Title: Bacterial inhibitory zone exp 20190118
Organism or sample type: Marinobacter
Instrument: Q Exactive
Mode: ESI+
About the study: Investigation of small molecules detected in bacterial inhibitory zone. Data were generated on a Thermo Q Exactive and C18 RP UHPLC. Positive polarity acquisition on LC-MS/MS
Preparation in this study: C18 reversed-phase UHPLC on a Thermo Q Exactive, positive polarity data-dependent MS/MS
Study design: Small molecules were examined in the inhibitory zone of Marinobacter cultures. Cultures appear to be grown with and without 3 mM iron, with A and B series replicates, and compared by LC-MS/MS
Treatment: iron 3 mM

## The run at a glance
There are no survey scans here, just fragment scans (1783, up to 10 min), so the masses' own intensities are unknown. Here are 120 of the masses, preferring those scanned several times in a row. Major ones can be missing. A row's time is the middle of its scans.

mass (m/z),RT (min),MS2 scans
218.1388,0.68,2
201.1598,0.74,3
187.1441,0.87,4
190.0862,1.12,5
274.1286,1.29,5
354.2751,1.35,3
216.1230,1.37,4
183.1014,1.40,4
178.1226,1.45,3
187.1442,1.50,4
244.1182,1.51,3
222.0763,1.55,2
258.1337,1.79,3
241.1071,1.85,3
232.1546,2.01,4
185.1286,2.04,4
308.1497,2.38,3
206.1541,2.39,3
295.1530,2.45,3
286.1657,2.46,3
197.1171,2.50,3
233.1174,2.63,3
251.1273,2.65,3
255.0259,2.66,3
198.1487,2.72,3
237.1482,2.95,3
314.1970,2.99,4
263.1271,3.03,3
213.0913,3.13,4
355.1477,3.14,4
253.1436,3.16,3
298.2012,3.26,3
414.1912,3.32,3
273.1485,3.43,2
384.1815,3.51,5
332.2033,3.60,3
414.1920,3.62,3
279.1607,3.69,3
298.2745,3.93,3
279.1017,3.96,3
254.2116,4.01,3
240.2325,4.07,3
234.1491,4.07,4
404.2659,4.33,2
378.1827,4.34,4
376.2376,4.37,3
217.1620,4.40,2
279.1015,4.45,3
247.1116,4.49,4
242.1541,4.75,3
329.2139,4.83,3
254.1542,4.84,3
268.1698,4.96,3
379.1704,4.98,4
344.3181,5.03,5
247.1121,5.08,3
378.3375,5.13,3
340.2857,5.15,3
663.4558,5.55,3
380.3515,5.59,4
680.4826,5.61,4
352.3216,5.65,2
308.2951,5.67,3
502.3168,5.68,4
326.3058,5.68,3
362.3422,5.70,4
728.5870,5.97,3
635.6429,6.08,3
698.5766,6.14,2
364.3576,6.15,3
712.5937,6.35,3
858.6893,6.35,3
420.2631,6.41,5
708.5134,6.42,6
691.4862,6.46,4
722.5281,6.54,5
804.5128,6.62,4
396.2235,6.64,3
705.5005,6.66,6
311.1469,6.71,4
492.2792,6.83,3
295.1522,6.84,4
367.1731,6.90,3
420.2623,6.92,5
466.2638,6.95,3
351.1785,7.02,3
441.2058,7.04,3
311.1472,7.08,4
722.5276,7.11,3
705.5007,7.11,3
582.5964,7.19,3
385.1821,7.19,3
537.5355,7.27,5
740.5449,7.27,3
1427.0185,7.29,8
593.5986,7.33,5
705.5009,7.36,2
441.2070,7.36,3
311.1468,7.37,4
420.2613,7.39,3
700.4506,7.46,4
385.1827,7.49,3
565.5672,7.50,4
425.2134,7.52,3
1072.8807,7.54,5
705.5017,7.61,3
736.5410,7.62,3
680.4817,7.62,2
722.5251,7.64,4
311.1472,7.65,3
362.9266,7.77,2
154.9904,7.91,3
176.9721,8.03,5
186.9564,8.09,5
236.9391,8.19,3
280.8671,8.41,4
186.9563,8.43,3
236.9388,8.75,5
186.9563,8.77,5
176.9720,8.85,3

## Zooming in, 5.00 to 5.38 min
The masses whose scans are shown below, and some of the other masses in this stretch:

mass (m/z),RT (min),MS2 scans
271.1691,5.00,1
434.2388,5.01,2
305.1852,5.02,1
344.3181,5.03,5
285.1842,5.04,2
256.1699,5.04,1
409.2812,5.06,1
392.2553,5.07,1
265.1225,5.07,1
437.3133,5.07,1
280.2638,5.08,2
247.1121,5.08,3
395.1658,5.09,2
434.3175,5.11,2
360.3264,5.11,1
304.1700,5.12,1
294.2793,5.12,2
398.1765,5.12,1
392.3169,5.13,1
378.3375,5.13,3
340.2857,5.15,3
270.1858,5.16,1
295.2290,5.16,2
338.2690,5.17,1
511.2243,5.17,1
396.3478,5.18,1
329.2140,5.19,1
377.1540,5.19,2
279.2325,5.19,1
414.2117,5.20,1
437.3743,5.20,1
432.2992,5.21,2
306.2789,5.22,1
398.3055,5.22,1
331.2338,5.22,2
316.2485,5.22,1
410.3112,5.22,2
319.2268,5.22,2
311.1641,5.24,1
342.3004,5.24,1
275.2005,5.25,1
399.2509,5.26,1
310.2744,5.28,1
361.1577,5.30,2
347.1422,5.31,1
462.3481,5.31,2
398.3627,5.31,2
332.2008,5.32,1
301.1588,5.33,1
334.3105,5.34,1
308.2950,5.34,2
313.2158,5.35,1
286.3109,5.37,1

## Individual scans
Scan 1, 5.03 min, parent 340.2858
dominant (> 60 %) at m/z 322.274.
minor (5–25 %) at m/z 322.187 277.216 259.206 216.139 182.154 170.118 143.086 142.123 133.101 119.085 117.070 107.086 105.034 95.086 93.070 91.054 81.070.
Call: C20H38NO3+; most likely C20H37NO3 as [M+H]+. No structure assigned. Estimated probability 0.83.

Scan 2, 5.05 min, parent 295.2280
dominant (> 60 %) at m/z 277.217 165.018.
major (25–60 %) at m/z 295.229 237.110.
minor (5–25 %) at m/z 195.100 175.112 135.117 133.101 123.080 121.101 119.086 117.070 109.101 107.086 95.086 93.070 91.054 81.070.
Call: Mass differences fit H2O to 277.217. Ion formula C18H31O3+; adduct and structure open. Estimated probability 0.98.

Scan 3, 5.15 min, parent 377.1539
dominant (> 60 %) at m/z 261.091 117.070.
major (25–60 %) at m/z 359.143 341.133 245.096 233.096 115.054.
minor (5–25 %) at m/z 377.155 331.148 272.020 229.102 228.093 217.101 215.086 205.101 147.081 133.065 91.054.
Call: Ion formula C27H21O2+; adduct and structure open. Estimated probability 0.97.

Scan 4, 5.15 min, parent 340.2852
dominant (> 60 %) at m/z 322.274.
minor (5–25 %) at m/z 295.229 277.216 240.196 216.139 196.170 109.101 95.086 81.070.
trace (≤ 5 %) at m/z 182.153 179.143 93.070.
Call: C20H38NO3+; most likely C20H37NO3 as [M+H]+. No structure assigned. Estimated probability 0.94.

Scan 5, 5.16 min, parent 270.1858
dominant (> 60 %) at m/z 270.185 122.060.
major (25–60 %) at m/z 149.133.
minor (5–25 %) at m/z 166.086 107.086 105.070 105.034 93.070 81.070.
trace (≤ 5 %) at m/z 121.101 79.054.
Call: C18H24NO+; most likely C18H23NO as [M+H]+. No structure assigned. Estimated probability 0.99.

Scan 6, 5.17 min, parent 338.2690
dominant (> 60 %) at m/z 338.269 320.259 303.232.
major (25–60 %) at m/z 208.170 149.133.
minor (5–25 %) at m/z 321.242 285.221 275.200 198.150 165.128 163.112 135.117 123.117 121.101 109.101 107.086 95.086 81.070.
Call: Ion formula C20H36NO3+; adduct and structure open. Estimated probability 1.00.

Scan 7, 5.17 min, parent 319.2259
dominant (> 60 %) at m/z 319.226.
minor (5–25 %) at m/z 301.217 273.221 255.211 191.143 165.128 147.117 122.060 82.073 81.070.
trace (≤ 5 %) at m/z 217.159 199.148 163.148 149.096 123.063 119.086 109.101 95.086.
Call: C20H31O3+; most likely C20H30O3 as [M+H]+. No structure assigned. Estimated probability 0.84.
Chance of each structure: 39% Isosteviol, CC12CCC3C(CCC4C(C)(C(=O)O)CCCC34C)(CC1=O)C2 as [M+H]+; 8% Steviol, C=C1CC23CCC4C(C)(C(=O)O)CCCC4(C)C2CCC1(O)C3 as [M+H]+; 6% C=C1CCC2C(C)(C(=O)O)CCCC2(C)C1CCC(=CCO)CO as [M+H-H2O]+; 47% not listed

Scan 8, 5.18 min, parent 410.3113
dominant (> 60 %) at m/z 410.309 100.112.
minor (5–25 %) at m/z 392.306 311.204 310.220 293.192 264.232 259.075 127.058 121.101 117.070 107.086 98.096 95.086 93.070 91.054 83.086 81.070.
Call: By mass alone: 117.070 C9H9+, 100.112 C6H14N+, 95.086 C7H11+, 83.086 C6H11+, 81.070 C6H9+. No confident formula. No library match.

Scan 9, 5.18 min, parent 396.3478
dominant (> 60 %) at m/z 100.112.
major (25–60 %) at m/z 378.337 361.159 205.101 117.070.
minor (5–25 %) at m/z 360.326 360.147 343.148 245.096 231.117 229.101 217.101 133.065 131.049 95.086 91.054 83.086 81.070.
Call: C24H46NO3+; most likely C24H45NO3 as [M+H]+. No structure assigned. Estimated probability 0.86.

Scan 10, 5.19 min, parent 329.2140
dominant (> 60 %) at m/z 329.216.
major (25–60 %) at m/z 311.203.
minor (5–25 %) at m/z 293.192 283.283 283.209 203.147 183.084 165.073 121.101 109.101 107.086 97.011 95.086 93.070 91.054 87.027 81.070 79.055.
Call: Mass differences fit H2O to 311.203, 2 H2O to 293.192, CH2O2 to 283.209. Tentative composition C18H33O3S+. Estimated probability 0.51.

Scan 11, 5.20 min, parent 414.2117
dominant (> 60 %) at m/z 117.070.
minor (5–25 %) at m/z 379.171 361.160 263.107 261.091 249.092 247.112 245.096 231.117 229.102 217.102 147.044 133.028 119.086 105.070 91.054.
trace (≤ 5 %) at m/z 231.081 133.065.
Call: By mass alone: 119.086 C9H11+, 117.070 C9H9+, 105.070 C8H9+, 91.054 C7H7+. No confident formula. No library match.

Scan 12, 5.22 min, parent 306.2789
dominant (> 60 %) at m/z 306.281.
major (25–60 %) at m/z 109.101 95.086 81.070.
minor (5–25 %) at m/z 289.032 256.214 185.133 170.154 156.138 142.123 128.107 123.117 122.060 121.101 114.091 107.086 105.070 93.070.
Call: C20H36NO+; most likely C20H35NO as [M+H]+. No structure assigned. Estimated probability 0.83.

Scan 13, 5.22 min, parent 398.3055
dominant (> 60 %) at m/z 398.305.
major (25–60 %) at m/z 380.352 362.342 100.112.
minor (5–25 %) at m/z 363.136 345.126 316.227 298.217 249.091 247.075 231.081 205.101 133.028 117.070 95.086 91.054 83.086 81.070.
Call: Tentative composition C26H40NO2+. Estimated probability 0.72.

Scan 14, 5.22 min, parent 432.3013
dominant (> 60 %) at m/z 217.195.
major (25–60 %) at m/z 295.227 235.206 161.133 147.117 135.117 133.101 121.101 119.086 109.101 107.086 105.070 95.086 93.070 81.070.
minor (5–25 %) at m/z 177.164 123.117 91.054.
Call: By mass alone: 121.101 C9H13+, 119.086 C9H11+, 109.101 C8H13+, 95.086 C7H11+, 81.070 C6H9+. No confident formula. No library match.

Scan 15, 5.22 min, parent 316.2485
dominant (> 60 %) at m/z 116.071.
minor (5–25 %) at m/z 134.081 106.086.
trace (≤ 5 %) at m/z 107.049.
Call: Ion formula C17H34NO4+; adduct and structure open. Estimated probability 1.00.

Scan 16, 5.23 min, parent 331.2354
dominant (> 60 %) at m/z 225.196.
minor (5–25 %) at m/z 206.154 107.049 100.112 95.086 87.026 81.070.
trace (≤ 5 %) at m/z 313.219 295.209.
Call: By mass alone: 100.112 C6H14N+, 95.086 C7H11+, 81.070 C6H9+. No confident formula. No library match.

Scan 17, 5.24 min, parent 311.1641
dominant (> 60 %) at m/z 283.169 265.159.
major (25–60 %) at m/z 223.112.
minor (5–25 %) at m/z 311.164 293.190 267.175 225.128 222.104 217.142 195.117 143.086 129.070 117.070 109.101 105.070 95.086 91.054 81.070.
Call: Ion formula C20H23O3+; adduct and structure open. Estimated probability 0.97.

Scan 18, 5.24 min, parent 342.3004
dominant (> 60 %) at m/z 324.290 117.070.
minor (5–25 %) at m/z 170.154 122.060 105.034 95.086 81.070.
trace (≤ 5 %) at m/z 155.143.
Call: C20H40NO3+; most likely C20H39NO3 as [M+H]+. No structure assigned. Estimated probability 0.93.

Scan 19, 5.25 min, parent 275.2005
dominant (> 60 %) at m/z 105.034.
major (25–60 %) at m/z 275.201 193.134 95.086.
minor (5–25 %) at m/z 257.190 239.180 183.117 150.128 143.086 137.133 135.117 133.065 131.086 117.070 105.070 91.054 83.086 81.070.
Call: Ion formula C18H27O2+; adduct and structure open. Estimated probability 0.99.

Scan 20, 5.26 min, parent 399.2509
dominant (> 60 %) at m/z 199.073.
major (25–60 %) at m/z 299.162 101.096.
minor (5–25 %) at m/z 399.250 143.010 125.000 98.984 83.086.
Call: [M+H]+ of Tri(butoxyethyl)phosphate (C18H39O7P); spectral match. CCCCOCCOP(=O)(OCCOCCCC)OCCOCCCC

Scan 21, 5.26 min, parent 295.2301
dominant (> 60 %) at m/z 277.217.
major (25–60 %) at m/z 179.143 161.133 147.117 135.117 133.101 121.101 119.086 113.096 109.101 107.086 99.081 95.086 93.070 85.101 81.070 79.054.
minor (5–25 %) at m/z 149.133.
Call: Tentative composition C18H31O3+. Estimated probability 0.80.

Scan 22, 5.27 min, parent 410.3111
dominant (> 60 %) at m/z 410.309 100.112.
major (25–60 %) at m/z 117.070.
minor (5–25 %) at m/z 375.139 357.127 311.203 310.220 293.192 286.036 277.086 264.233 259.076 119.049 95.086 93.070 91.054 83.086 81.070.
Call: By mass alone: 117.070 C9H9+, 100.112 C6H14N+, 91.054 C7H7+, 83.086 C6H11+, 81.070 C6H9+. No confident formula. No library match.

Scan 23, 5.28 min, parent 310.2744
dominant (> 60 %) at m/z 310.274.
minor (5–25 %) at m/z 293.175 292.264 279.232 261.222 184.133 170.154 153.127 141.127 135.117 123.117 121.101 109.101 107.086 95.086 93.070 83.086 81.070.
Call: Ion formula C19H36NO2+; adduct and structure open. Estimated probability 0.99.

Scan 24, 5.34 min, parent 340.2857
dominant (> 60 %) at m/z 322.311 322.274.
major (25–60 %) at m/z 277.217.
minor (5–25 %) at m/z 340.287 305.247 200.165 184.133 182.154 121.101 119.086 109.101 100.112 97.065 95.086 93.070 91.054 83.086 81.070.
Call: Mass differences fit H2O to 322.274, H2O + NH3 to 305.247. Ion formula C20H38NO3+; adduct and structure open. Estimated probability 1.00.

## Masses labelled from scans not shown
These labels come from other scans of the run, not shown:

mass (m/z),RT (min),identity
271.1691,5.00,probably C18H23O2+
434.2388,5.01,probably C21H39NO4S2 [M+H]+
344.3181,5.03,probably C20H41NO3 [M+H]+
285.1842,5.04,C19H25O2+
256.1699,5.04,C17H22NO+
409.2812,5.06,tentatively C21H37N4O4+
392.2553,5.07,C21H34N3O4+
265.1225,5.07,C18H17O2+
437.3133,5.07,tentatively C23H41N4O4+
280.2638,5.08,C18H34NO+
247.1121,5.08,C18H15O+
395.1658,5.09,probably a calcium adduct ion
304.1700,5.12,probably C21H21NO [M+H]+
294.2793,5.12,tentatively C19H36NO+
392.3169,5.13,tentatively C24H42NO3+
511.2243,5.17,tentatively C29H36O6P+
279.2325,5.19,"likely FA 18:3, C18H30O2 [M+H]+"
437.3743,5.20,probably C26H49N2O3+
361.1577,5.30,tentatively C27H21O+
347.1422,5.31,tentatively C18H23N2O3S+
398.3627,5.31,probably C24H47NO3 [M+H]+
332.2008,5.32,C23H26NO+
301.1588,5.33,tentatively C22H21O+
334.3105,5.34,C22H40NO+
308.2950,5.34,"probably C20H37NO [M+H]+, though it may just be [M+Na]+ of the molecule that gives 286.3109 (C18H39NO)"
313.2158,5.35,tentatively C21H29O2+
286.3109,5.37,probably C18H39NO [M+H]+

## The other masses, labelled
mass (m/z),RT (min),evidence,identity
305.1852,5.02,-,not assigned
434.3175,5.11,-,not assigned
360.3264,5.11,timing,probably [M+H-2H2O]+ of the molecule that gives 396.3478 (C24H45NO3)
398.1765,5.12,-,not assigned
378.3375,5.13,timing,probably [M+H-H2O]+ of the molecule that gives 396.3478 (C24H45NO3)
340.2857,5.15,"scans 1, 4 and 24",probably C20H37NO3 [M+H]+
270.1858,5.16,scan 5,probably C18H23NO [M+H]+
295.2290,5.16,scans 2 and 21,C18H31O3+
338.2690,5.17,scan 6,C20H36NO3+
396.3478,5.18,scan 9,probably C24H45NO3 [M+H]+
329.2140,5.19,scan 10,tentatively C18H33O3S+
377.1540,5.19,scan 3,C27H21O2+
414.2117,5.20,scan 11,not assigned
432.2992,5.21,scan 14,not assigned
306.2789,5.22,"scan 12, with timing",probably [M+H-2H2O]+ of the molecule that gives 342.3004 (C20H39NO3)
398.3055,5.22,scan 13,tentatively C26H40NO2+
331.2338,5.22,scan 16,not assigned
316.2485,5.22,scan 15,C17H34NO4+
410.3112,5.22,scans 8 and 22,not assigned
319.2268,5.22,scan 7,probably C20H30O3 [M+H]+
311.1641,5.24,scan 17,C20H23O3+
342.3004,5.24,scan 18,probably C20H39NO3 [M+H]+
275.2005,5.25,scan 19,C18H27O2+
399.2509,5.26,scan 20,"putatively Tri(butoxyethyl)phosphate, C18H39O7P [M+H]+, usually a lab contaminant"
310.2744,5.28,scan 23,C19H36NO2+
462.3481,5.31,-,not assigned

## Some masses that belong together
- At 5.18 min, 3 masses probably come from one molecule, C24H45NO3: 396.3478 [M+H]+, 378.3375 [M+H-H2O]+ and 360.3264 [M+H-2H2O]+.
- At 5.24 min, 2 masses probably come from one molecule, C20H39NO3: 342.3004 [M+H]+ and 306.2789 [M+H-2H2O]+.